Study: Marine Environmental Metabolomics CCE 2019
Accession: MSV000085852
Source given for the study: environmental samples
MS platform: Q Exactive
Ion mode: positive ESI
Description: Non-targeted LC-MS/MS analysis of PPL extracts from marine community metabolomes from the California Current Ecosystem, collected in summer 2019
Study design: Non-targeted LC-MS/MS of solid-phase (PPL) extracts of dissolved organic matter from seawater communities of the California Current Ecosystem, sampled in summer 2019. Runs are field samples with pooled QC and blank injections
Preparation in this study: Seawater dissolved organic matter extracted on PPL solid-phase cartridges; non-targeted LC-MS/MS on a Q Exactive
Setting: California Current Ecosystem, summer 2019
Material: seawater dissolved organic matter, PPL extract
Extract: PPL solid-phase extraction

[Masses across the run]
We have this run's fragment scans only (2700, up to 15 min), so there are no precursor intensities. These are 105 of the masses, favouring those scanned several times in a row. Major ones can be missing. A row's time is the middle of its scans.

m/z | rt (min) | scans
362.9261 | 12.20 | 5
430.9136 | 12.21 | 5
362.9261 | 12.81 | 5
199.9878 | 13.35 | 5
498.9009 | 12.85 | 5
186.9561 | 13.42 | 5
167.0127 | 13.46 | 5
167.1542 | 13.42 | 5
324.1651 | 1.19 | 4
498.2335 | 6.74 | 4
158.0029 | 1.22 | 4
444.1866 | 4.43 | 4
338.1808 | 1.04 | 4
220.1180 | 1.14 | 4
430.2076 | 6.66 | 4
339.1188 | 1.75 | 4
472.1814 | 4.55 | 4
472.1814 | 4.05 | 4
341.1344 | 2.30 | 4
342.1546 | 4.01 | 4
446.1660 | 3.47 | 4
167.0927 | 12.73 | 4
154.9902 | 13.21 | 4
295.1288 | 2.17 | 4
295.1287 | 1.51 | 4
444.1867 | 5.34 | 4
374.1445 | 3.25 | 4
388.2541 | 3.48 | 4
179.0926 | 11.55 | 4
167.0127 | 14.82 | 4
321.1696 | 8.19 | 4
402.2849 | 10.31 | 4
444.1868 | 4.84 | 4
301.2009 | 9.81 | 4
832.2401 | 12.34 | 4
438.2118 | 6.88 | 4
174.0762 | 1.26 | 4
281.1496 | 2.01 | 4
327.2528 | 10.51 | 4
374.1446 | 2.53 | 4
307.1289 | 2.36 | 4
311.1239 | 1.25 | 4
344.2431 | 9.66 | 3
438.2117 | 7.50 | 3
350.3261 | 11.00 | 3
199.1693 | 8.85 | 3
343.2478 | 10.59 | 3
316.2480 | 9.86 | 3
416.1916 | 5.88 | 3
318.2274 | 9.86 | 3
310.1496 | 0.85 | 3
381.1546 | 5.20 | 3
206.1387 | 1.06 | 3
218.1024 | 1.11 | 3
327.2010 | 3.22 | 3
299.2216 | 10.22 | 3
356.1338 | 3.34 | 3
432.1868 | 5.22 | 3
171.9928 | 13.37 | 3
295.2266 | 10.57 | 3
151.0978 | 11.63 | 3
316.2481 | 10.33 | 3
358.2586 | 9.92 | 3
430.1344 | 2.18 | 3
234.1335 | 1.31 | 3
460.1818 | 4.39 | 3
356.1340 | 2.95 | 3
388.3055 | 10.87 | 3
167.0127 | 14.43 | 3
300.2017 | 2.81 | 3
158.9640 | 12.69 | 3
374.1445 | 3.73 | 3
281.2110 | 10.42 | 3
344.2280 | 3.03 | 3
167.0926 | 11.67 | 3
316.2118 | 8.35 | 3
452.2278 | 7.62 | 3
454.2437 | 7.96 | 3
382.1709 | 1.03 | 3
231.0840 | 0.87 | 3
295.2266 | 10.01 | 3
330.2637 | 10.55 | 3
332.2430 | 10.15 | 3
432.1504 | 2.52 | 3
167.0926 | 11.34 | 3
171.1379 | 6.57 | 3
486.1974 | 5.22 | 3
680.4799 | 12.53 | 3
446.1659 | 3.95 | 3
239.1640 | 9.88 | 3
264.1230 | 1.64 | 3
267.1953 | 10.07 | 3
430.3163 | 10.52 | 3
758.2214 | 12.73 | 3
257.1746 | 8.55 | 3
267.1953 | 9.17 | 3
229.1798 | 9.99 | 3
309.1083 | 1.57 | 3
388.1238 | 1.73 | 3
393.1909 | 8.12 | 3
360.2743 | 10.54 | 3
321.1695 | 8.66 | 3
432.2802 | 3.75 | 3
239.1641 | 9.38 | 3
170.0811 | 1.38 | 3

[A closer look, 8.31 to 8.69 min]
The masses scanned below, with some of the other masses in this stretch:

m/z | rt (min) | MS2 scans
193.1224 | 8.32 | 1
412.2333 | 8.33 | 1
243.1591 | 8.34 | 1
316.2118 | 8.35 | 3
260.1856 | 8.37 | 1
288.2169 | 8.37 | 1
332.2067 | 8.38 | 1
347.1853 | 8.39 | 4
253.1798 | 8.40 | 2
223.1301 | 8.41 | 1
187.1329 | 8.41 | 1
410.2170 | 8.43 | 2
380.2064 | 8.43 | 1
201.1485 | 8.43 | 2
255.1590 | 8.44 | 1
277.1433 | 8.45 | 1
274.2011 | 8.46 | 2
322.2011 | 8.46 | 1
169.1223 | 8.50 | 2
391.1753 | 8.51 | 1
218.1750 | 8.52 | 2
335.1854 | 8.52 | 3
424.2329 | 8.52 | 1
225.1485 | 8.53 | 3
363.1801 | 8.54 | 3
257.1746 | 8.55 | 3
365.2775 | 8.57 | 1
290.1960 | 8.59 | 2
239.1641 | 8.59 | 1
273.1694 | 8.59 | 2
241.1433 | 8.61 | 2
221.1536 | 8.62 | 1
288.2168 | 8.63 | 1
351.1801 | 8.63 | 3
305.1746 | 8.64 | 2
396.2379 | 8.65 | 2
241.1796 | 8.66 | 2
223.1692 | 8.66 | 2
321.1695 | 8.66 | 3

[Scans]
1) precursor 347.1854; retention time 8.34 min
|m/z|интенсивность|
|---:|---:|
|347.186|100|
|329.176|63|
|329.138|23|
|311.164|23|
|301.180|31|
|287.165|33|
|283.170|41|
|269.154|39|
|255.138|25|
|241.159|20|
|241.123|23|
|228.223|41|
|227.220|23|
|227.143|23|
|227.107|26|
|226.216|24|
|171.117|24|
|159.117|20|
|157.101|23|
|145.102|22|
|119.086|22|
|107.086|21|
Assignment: Ion formula C20H27O5+; adduct and structure open. Estimated probability 0.99.
Annotated peaks:
  107.086 C8H11+
  119.086 C9H11+
  145.102 C11H13+
  157.101 C12H13+ loss of C8H14O5
  159.117 C12H15+ loss of C8H12O5
  171.117 C13H15+ loss of C7H12O5
  227.107 C15H15O2+ loss of C5H12O3
  227.143 C16H19O+ loss of C4H8O4
  241.123 C16H17O2+ loss of C4H10O3
  241.159 C17H21O+ loss of C3H6O4
  255.138 C17H19O2+ loss of C3H8O3
  269.154 C18H21O2+ loss of C2H6O3
  283.170 C19H23O2+ loss of CH2O2 + H2O
  287.165 C18H23O3+ loss of C2H4O2
  301.180 C19H25O3+ loss of CH2O2
  311.164 C20H23O3+ loss of 2 H2O
  329.176 C20H25O4+ loss of H2O
  347.186 C20H27O5+ (precursor)

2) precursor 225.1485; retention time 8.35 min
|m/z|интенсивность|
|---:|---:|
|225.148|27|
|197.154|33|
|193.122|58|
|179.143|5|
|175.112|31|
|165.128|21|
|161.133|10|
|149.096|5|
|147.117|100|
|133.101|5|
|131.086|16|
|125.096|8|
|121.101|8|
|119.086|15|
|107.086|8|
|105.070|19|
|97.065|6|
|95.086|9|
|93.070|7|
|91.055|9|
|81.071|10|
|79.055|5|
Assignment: Ion formula C13H21O3+; adduct and structure open. Estimated probability 1.00.
Annotated peaks:
  79.055 C6H7+ loss of C7H14O3
  81.071 C6H9+ loss of C7H12O3
  91.055 C7H7+ loss of C6H14O3
  93.070 C7H9+ loss of C6H12O3
  95.086 C7H11+ loss of C6H10O3
  97.065 C6H9O+ loss of C7H12O2
  105.070 C8H9+ loss of C5H12O3
  107.086 C8H11+ loss of C5H10O3
  119.086 C9H11+ loss of C4H10O3
  121.101 C9H13+ loss of C4H8O3
  125.096 C8H13O+ loss of C5H8O2
  131.086 C10H11+
  133.101 C10H13+ loss of C3H8O3
  147.117 C11H15+ loss of C2H6O3
  149.096 C10H13O+ loss of C3H8O2
  161.133 C12H17+ loss of CH2O2 + H2O
  165.128 C11H17O+ loss of C2H4O2
  175.112 C12H15O+
  179.143 C12H19O+ loss of CH2O2
  193.122 C12H17O2+ loss of CH4O
  197.154 C12H21O2+ loss of CO
  225.148 C13H21O3+ (precursor)

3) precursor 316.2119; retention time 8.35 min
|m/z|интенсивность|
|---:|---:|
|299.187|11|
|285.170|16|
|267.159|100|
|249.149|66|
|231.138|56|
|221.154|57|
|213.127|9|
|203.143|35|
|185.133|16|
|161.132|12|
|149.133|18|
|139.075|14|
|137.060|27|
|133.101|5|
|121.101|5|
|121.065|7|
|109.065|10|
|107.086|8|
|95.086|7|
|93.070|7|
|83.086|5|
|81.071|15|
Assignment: Ion C16H30NO5+, likely [M+NH4]+ of C16H26O5; structure open. Estimated probability 0.96.
Annotated peaks:
  81.071 C6H9+
  83.086 C6H11+
  93.070 C7H9+
  95.086 C7H11+
  107.086 C8H11+
  109.065 C7H9O+
  121.065 C8H9O+
  121.101 C9H13+ loss of C7H17NO5
  133.101 C10H13+
  137.060 C8H9O2+
  139.075 C8H11O2+ loss of C8H19NO3
  149.133 C11H17+ loss of C5H13NO5
  161.132 C12H17+
  185.133 C14H17+
  203.143 C14H19O+
  213.127 C15H17O+
  221.154 C14H21O2+
  231.138 C15H19O2+
  249.149 C15H21O3+
  267.159 C15H23O4+
  299.187 C16H27O5+ loss of NH3

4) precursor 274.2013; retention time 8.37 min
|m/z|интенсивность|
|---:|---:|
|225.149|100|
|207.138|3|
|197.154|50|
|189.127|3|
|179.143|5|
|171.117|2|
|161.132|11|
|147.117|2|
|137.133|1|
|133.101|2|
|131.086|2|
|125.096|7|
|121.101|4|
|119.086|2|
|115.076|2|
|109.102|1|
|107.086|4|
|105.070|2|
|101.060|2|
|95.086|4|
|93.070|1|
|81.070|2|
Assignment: Ion C14H28NO4+, likely [M+NH4]+ of C14H24O4; structure open. Estimated probability 0.99.
Annotated peaks:
  107.086 C8H11+
  121.101 C9H13+
  125.096 C8H13O+ loss of C6H15NO3
  161.132 C12H17+
  179.143 C12H19O+
  197.154 C12H21O2+ loss of C2H7NO2
  225.149 C13H21O3+

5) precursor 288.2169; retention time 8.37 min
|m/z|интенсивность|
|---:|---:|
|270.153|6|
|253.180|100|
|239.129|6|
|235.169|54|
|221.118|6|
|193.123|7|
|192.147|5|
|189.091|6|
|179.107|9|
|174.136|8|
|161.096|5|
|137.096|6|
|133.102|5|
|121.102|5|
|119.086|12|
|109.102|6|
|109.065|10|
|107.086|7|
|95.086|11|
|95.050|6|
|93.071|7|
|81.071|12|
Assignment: Ion C15H30NO4+, likely [M+NH4]+ of C15H26O4; structure open. Estimated probability 0.95.
Annotated peaks:
  81.071 C6H9+
  93.071 C7H9+
  95.050 C6H7O+
  95.086 C7H11+ loss of C8H19NO4
  107.086 C8H11+
  109.065 C7H9O+
  109.102 C8H13+ loss of C7H17NO4
  119.086 C9H11+
  121.102 C9H13+
  133.102 C10H13+
  137.096 C9H13O+
  193.123 C12H17O2+
  235.169 C15H23O2+ loss of 2 H2O + NH3
  253.180 C15H25O3+ loss of H2O + NH3

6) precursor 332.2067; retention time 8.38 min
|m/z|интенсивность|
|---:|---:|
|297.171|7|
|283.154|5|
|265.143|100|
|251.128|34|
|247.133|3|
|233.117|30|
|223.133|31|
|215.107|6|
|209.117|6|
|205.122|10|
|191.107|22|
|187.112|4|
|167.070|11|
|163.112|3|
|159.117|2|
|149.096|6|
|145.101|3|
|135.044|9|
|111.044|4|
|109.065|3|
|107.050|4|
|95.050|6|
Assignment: Ion C16H30NO6+, likely [M+NH4]+ of C16H26O6; structure open. Estimated probability 1.00.
Annotated peaks:
  95.050 C6H7O+
  107.050 C7H7O+
  111.044 C6H7O2+
  135.044 C8H7O2+
  149.096 C10H13O+
  167.070 C9H11O3+
  187.112 C13H15O+
  205.122 C13H17O2+
  215.107 C14H15O2+
  223.133 C13H19O3+
  233.117 C14H17O3+
  251.128 C14H19O4+
  265.143 C15H21O4+
  297.171 C16H25O5+ loss of H2O + NH3

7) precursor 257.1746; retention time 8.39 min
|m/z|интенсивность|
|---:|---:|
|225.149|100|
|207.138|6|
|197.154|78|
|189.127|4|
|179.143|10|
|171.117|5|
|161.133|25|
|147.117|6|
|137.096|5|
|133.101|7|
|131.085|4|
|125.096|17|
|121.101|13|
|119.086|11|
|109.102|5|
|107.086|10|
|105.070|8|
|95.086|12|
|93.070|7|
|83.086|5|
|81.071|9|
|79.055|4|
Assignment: Ion C14H25O4+, likely [M+H]+ of C14H24O4; structure open. Estimated probability 0.91.
Annotated peaks:
  79.055 C6H7+ loss of C8H18O4
  81.071 C6H9+ loss of C8H16O4
  83.086 C6H11+ loss of C8H14O4
  93.070 C7H9+ loss of C7H16O4
  95.086 C7H11+ loss of C7H14O4
  105.070 C8H9+
  107.086 C8H11+ loss of C6H14O4
  109.102 C8H13+ loss of C6H12O4
  119.086 C9H11+
  121.101 C9H13+ loss of C5H12O4
  125.096 C8H13O+ loss of C6H12O3
  131.085 C10H11+
  133.101 C10H13+
  137.096 C9H13O+ loss of C5H12O3
  147.117 C11H15+
  161.133 C12H17+
  171.117 C13H15+
  179.143 C12H19O+ loss of C2H6O3
  189.127 C13H17O+
  197.154 C12H21O2+ loss of C2H4O2
  207.138 C13H19O2+
  225.149 C13H21O3+ loss of CH4O

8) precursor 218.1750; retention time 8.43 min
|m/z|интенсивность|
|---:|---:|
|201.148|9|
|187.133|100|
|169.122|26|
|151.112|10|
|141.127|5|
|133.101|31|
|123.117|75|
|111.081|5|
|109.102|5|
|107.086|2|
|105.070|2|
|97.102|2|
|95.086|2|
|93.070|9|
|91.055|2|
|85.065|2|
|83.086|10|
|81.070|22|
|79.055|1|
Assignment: Ion C11H24NO3+, likely [M+NH4]+ of C11H20O3; structure open. Estimated probability 0.98. Likely class: Fatty Acyls.
Annotated peaks:
  81.070 C6H9+
  83.086 C6H11+ loss of C5H13NO3
  93.070 C7H9+
  109.102 C8H13+
  111.081 C7H11O+
  123.117 C9H15+
  133.101 C10H13+
  141.127 C9H17O+ loss of C2H7NO2
  151.112 C10H15O+
  169.122 C10H17O2+
  187.133 C10H19O3+ loss of CH5N
  201.148 C11H21O3+ loss of NH3

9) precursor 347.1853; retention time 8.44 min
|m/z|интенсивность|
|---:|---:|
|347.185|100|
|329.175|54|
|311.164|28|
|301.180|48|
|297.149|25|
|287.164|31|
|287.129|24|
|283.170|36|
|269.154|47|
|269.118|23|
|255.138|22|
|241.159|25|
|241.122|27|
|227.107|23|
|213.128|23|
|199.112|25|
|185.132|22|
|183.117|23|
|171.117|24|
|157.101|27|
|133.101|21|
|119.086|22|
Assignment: Ion formula C20H27O5+; adduct and structure open. Estimated probability 1.00.
Annotated peaks:
  119.086 C9H11+
  133.101 C10H13+
  157.101 C12H13+ loss of C8H14O5
  171.117 C13H15+ loss of C7H12O5
  183.117 C14H15+ loss of C6H12O5
  185.132 C14H17+ loss of C6H10O5
  199.112 C14H15O+ loss of C6H12O4
  213.128 C15H17O+ loss of C5H10O4
  227.107 C15H15O2+ loss of C5H12O3
  241.122 C16H17O2+ loss of C4H10O3
  241.159 C17H21O+ loss of C3H6O4
  255.138 C17H19O2+ loss of C3H8O3
  269.118 C17H17O3+
  269.154 C18H21O2+ loss of C2H6O3
  283.170 C19H23O2+ loss of CH2O2 + H2O
  287.129 C17H19O4+ loss of C3H8O
  287.164 C18H23O3+ loss of C2H4O2
  297.149 C19H21O3+
  301.180 C19H25O3+ loss of CH2O2
  329.175 C20H25O4+ loss of H2O
  347.185 C20H27O5+ (precursor)

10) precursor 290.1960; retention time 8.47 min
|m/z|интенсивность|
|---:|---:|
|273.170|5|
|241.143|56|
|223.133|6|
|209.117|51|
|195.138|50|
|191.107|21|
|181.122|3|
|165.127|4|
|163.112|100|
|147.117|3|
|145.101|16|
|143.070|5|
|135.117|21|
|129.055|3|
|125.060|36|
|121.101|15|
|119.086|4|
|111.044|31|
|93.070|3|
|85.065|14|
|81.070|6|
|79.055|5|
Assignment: Ion C14H28NO5+, likely [M+NH4]+ of C14H24O5; structure open. Estimated probability 0.99.
Structure candidates for C14H24O5 [M+NH4]+, most likely first:
  dimethyl 6-oxododecanedioate, COC(=O)CCCCCC(=O)CCCCC(=O)OC (0.10)
  other (0.90)
Annotated peaks:
  79.055 C6H7+
  81.070 C6H9+
  85.065 C5H9O+
  111.044 C6H7O2+
  121.101 C9H13+
  125.060 C7H9O2+
  135.117 C10H15+
  143.070 C7H11O3+ loss of C7H17NO2
  145.101 C11H13+
  163.112 C11H15O+
  165.127 C11H17O+
  191.107 C12H15O2+
  195.138 C12H19O2+
  209.117 C12H17O3+
  223.133 C13H19O3+
  273.170 C14H25O5+ loss of NH3

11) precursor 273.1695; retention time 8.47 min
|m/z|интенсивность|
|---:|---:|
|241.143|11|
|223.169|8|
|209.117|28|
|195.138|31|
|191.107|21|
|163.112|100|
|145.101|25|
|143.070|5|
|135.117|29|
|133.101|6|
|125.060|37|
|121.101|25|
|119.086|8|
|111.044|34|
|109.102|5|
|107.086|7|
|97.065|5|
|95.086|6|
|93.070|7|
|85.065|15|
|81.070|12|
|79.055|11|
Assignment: Comes out with scan 10, and the two masses fit one molecule, C14H24O5, as [M+NH4]+ there and [M+H]+ here. So this ion is probably C14H25O5+.
Annotated peaks:
  79.055 C6H7+ loss of C8H18O5
  81.070 C6H9+ loss of C8H16O5
  85.065 C5H9O+ loss of C9H16O4
  93.070 C7H9+ loss of C7H16O5
  95.086 C7H11+ loss of C7H14O5
  97.065 C6H9O+ loss of C8H16O4
  107.086 C8H11+ loss of C6H14O5
  109.102 C8H13+ loss of C6H12O5
  111.044 C6H7O2+ loss of C8H18O3
  119.086 C9H11+
  121.101 C9H13+ loss of C5H12O5
  125.060 C7H9O2+ loss of C7H16O3
  133.101 C10H13+
  135.117 C10H15+ loss of C4H10O5
  143.070 C7H11O3+ loss of C7H14O2
  145.101 C11H13+
  163.112 C11H15O+
  191.107 C12H15O2+
  195.138 C12H19O2+ loss of C2H6O3
  209.117 C12H17O3+
  241.143 C13H21O4+ loss of CH4O

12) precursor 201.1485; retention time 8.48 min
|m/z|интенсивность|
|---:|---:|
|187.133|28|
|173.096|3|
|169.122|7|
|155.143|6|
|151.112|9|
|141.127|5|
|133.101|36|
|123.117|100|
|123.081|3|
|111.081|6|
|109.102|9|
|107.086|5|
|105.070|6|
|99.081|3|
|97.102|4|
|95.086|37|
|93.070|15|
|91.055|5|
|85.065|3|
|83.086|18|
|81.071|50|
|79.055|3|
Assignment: Ion C11H21O3+, likely [M+H]+ of C11H20O3; structure open. Estimated probability 0.99.
Structure candidates for C11H20O3 [M+H]+, most likely first:
  Methyl 9-oxodecanoate, COC(=O)CCCCCCCC(C)=O (0.43)
  methyl (2S,4S,6R)-2,4,6-trimethyl-7-oxoheptanoate, COC(=O)C(C)CC(C)CC(C)C=O (0.05)
  other (0.52)
Annotated peaks:
  81.071 C6H9+ loss of C5H12O3
  83.086 C6H11+ loss of C5H10O3
  91.055 C7H7+
  93.070 C7H9+
  95.086 C7H11+ loss of C4H10O3
  105.070 C8H9+
  107.086 C8H11+
  109.102 C8H13+ loss of C3H8O3
  111.081 C7H11O+ loss of C4H10O2
  123.117 C9H15+ loss of C2H6O3
  133.101 C10H13+
  141.127 C9H17O+ loss of C2H4O2
  151.112 C10H15O+
  155.143 C10H19O+ loss of CH2O2
  169.122 C10H17O2+ loss of CH4O
  187.133 C10H19O3+ loss of CH2

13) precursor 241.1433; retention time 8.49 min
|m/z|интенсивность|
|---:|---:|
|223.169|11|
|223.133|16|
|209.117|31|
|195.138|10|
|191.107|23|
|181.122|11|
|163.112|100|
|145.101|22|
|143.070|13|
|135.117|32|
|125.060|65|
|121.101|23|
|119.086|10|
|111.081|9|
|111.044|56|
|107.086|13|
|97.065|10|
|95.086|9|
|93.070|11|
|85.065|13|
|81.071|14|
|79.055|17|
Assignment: Ion formula C13H21O4+; adduct and structure open. Estimated probability 0.99.
Annotated peaks:
  79.055 C6H7+ loss of C7H14O4
  81.071 C6H9+ loss of C7H12O4
  85.065 C5H9O+ loss of C8H12O3
  93.070 C7H9+ loss of C6H12O4
  95.086 C7H11+ loss of C6H10O4
  97.065 C6H9O+ loss of C7H12O3
  107.086 C8H11+ loss of C5H10O4
  111.044 C6H7O2+ loss of C7H14O2
  111.081 C7H11O+ loss of C6H10O3
  119.086 C9H11+ loss of C4H10O4
  121.101 C9H13+ loss of C4H8O4
  125.060 C7H9O2+ loss of C6H12O2
  135.117 C10H15+ loss of C3H6O4
  143.070 C7H11O3+ loss of C6H10O
  145.101 C11H13+
  163.112 C11H15O+ loss of C2H6O3
  181.122 C11H17O2+ loss of C2H4O2
  191.107 C12H15O2+
  195.138 C12H19O2+ loss of CH2O2
  209.117 C12H17O3+ loss of CH4O
  223.133 C13H19O3+ loss of H2O

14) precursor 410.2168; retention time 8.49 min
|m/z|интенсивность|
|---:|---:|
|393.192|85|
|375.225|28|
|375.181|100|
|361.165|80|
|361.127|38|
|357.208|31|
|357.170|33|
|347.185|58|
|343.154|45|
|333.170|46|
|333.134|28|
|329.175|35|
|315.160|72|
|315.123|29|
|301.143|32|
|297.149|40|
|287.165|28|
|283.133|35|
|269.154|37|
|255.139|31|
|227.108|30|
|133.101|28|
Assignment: Ion C21H32NO7+, likely [M+NH4]+ of C21H28O7; structure open. Estimated probability 0.92.
Annotated peaks:
  133.101 C10H13+
  269.154 C18H21O2+
  287.165 C18H23O3+ loss of C3H9NO4
  297.149 C19H21O3+
  315.160 C19H23O4+
  333.134 C18H21O6+
  333.170 C19H25O5+ loss of C2H7NO2
  375.181 C21H27O6+ loss of H2O + NH3
  393.192 C21H29O7+ loss of NH3

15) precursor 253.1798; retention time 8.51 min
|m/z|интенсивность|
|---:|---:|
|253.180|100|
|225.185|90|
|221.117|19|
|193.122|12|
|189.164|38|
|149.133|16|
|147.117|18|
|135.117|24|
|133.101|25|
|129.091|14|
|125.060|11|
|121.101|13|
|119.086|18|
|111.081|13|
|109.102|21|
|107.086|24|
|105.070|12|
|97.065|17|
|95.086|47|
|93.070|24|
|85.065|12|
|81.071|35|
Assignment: Elutes with scan 5, and together they fit one molecule, C15H26O4, as [M+NH4]+ there and [M+H-H2O]+ here. That would make the ion C15H25O3+.
Annotated peaks:
  81.071 C6H9+ loss of C9H16O3
  85.065 C5H9O+ loss of C10H16O2
  93.070 C7H9+ loss of C8H16O3
  95.086 C7H11+ loss of C8H14O3
  97.065 C6H9O+ loss of C9H16O2
  105.070 C8H9+ loss of C7H16O3
  107.086 C8H11+ loss of C7H14O3
  109.102 C8H13+ loss of C7H12O3
  111.081 C7H11O+ loss of C8H14O2
  119.086 C9H11+ loss of C6H14O3
  121.101 C9H13+ loss of C6H12O3
  125.060 C7H9O2+ loss of C8H16O
  129.091 C7H13O2+ loss of C8H12O
  133.101 C10H13+ loss of C5H12O3
  135.117 C10H15+ loss of C5H10O3
  147.117 C11H15+ loss of C4H10O3
  149.133 C11H17+ loss of C4H8O3
  189.164 C14H21+ loss of CH2O2 + H2O
  193.122 C12H17O2+ loss of C3H8O
  225.185 C14H25O2+ loss of CO
  253.180 C15H25O3+ (precursor)

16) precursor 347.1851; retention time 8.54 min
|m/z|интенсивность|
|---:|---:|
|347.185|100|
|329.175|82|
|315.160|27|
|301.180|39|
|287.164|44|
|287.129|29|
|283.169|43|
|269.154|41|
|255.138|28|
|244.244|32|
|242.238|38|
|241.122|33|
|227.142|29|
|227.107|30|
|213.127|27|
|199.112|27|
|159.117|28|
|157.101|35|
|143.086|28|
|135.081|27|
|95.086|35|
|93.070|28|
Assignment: Ion formula C20H27O5+; adduct and structure open. Estimated probability 0.99.
Annotated peaks:
  93.070 C7H9+
  95.086 C7H11+
  135.081 C9H11O+
  143.086 C11H11+
  157.101 C12H13+ loss of C8H14O5
  159.117 C12H15+ loss of C8H12O5
  199.112 C14H15O+ loss of C6H12O4
  213.127 C15H17O+ loss of C5H10O4
  227.107 C15H15O2+ loss of C5H12O3
  269.154 C18H21O2+ loss of C2H6O3
  287.129 C17H19O4+ loss of C3H8O
  301.180 C19H25O3+ loss of CH2O2
  315.160 C19H23O4+ loss of CH4O
  329.175 C20H25O4+ loss of H2O
  347.185 C20H27O5+ (precursor)

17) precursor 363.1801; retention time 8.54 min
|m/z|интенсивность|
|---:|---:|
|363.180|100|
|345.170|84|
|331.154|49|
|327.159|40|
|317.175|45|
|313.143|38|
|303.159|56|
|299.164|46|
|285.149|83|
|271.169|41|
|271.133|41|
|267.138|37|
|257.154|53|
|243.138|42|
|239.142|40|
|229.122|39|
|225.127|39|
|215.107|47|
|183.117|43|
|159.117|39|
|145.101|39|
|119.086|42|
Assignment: Ion C20H27O6+, likely [M+H]+ of C20H26O6; structure open. Estimated probability 0.88.
Annotated peaks:
  119.086 C9H11+
  145.101 C11H13+
  159.117 C12H15+
  183.117 C14H15+ loss of C6H12O6
  215.107 C14H15O2+ loss of C6H12O4
  225.127 C16H17O+ loss of C4H10O5
  243.138 C16H19O2+ loss of C4H8O4
  257.154 C17H21O2+ loss of C3H6O4
  267.138 C18H19O2+
  271.133 C17H19O3+ loss of C3H8O3
  285.149 C18H21O3+ loss of C2H6O3
  299.164 C19H23O3+ loss of CH2O2 + H2O
  303.159 C18H23O4+ loss of C2H4O2
  317.175 C19H25O4+ loss of CH2O2
  331.154 C19H23O5+ loss of CH4O
  345.170 C20H25O5+ loss of H2O
  363.180 C20H27O6+ (precursor)

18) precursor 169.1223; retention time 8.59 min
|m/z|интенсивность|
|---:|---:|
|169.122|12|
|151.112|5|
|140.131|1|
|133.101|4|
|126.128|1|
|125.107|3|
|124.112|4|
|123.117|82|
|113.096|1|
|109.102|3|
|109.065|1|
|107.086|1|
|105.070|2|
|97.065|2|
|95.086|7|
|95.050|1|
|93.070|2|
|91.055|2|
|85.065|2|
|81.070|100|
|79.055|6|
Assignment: Ion formula C10H17O2+; adduct and structure open. May be an in-source fragment. Estimated probability 1.00.
Annotated peaks:
  79.055 C6H7+ loss of C4H10O2
  81.070 C6H9+ loss of C4H8O2
  95.086 C7H11+ loss of C3H6O2
  123.117 C9H15+ loss of CH2O2
  151.112 C10H15O+ loss of H2O
  169.122 C10H17O2+ (precursor)

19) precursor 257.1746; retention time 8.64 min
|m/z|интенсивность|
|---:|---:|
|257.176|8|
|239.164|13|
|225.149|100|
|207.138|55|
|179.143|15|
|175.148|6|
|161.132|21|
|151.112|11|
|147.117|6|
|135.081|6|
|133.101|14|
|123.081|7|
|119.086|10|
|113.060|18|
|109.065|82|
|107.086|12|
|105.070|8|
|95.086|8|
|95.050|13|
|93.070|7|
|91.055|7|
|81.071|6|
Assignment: Ion C14H25O4+, likely [M+H]+ of C14H24O4; structure open. Estimated probability 0.96.
Annotated peaks:
  81.071 C6H9+ loss of C8H16O4
  91.055 C7H7+
  93.070 C7H9+ loss of C7H16O4
  95.050 C6H7O+ loss of C8H18O3
  95.086 C7H11+ loss of C7H14O4
  105.070 C8H9+
  107.086 C8H11+ loss of C6H14O4
  109.065 C7H9O+ loss of C7H16O3
  113.060 C6H9O2+ loss of C8H16O2
  119.086 C9H11+
  123.081 C8H11O+ loss of C6H14O3
  133.101 C10H13+
  135.081 C9H11O+
  147.117 C11H15+
  151.112 C10H15O+ loss of C4H10O3
  161.132 C12H17+
  175.148 C13H19+
  179.143 C12H19O+ loss of C2H6O3
  207.138 C13H19O2+
  225.149 C13H21O3+ loss of CH4O
  257.176 C14H25O4+ (precursor)

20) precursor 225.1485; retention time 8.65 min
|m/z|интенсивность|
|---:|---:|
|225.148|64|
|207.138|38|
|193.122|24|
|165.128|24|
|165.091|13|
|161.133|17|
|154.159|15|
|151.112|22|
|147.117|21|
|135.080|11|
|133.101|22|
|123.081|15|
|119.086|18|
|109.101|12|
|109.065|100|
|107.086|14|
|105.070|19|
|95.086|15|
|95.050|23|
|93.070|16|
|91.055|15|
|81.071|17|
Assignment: Formula C13H20O3, ion [M+H]+. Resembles Methyl jasmonate (CCC=CCC1C(=O)CCC1CC(=O)OC) but not peak for peak; possibly an isomer.
Annotated peaks:
  81.071 C6H9+ loss of C7H12O3
  91.055 C7H7+ loss of C6H14O3
  93.070 C7H9+ loss of C6H12O3
  95.050 C6H7O+ loss of C7H14O2
  95.086 C7H11+ loss of C6H10O3
  105.070 C8H9+ loss of C5H12O3
  107.086 C8H11+ loss of C5H10O3
  109.065 C7H9O+ loss of C6H12O2
  109.101 C8H13+ loss of C5H8O3
  119.086 C9H11+ loss of C4H10O3
  123.081 C8H11O+ loss of C5H10O2
  133.101 C10H13+ loss of C3H8O3
  147.117 C11H15+ loss of C2H6O3
  151.112 C10H15O+ loss of C3H6O2
  161.133 C12H17+ loss of CH2O2 + H2O
  165.091 C10H13O2+ loss of C3H8O
  165.128 C11H17O+ loss of C2H4O2
  193.122 C12H17O2+ loss of CH4O
  207.138 C13H19O2+ loss of H2O
  225.148 C13H21O3+ (precursor)

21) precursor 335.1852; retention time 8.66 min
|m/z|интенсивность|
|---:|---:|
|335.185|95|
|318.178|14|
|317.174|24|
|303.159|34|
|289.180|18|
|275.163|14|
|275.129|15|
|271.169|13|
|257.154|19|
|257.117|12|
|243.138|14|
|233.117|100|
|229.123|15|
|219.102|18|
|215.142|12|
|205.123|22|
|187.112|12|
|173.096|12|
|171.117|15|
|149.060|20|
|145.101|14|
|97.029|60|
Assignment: Ion formula C19H27O5+; adduct and structure open. Estimated probability 1.00.
Annotated peaks:
  97.029 C5H5O2+
  145.101 C11H13+ loss of C8H14O5
  149.060 C9H9O2+ loss of C10H18O3
  171.117 C13H15+ loss of C6H12O5
  173.096 C12H13O+ loss of C7H14O4
  187.112 C13H15O+ loss of C6H12O4
  205.123 C13H17O2+ loss of C6H10O3
  219.102 C13H15O3+ loss of C6H12O2
  229.123 C15H17O2+ loss of C4H10O3
  233.117 C14H17O3+ loss of C5H10O2
  243.138 C16H19O2+ loss of C3H8O3
  257.154 C17H21O2+ loss of C2H6O3
  271.169 C18H23O2+ loss of CH2O2 + H2O
  275.129 C16H19O4+ loss of C3H8O
  303.159 C18H23O4+ loss of CH4O
  335.185 C19H27O5+ (precursor)

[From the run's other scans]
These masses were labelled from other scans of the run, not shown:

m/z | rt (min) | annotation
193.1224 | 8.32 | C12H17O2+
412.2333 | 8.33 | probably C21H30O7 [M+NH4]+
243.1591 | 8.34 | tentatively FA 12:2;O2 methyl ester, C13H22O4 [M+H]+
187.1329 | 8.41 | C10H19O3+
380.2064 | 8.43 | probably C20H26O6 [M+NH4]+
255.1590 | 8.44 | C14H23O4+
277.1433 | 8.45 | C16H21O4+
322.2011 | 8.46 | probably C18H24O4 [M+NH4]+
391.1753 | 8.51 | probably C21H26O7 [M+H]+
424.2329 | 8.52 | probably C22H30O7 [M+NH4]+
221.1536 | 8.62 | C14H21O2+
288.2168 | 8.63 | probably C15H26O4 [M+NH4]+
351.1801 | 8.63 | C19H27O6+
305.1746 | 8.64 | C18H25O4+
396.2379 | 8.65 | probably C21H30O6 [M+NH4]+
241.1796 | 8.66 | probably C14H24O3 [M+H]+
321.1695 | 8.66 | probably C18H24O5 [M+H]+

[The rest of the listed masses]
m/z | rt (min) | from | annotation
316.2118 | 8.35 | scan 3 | probably C16H26O5 [M+NH4]+
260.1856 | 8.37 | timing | probably [M+NH4]+ of the molecule that gives 243.1591 (tentatively FA 12:2;O2 methyl ester)
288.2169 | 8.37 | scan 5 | probably C15H26O4 [M+NH4]+
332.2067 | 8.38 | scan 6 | probably C16H26O6 [M+NH4]+
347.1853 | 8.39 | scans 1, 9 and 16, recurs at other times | C20H27O5+ (perhaps background, or a peak's tail)
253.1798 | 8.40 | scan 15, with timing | probably [M+H-H2O]+ of the molecule that gives 288.2169 (C15H26O4)
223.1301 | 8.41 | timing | probably [M+Na]+ of the molecule that gives 201.1485 (C11H20O3)
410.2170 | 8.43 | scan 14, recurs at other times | probably C21H28O7 [M+NH4]+ (perhaps background, or a peak's tail)
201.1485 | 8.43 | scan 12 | probably C11H20O3 [M+H]+
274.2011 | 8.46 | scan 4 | probably C14H24O4 [M+NH4]+
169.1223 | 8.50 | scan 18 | C10H17O2+
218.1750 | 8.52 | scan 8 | probably C11H20O3 [M+NH4]+
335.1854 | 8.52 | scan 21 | C19H27O5+
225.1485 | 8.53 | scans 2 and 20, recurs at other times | tentatively Methyl jasmonate or an isomer, C13H20O3 [M+H]+ (perhaps background, or a peak's tail)
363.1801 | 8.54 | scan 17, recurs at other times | probably C20H26O6 [M+H]+ (perhaps background, or a peak's tail)
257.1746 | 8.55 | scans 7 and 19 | probably C14H24O4 [M+H]+
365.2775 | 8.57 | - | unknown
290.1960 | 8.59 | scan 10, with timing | probably [M+NH4]+ of the molecule that gives 273.1694 (C14H24O5)
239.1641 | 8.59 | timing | probably [M+H-H2O]+ of the molecule that gives 257.1746 (C14H24O4)
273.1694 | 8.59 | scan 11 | probably C14H24O5 [M+H]+
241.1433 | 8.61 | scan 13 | C13H21O4+
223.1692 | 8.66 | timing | probably [M+H-H2O]+ of the molecule that gives 241.1796 (C14H24O3)

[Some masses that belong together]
- At 8.34 min, 2 masses probably come from one molecule, tentatively FA 12:2;O2 methyl ester (C13H22O4): 243.1591 [M+H]+ and 260.1856 [M+NH4]+.
- At 8.37 min, 2 masses probably come from one molecule, C15H26O4: 288.2169 [M+NH4]+ and 253.1798 [M+H-H2O]+.
- At 8.43 min, 2 masses probably come from one molecule, C11H20O3: 201.1485 [M+H]+ and 223.1301 [M+Na]+.
- At 8.55 min, 2 masses probably come from one molecule, C14H24O4: 257.1746 [M+H]+ and 239.1641 [M+H-H2O]+.
- At 8.59 min, 2 masses probably come from one molecule, C14H24O5: 273.1694 [M+H]+ and 290.1960 [M+NH4]+.
- At 8.66 min, 2 masses probably come from one molecule, C14H24O3: 241.1796 [M+H]+ and 223.1692 [M+H-H2O]+.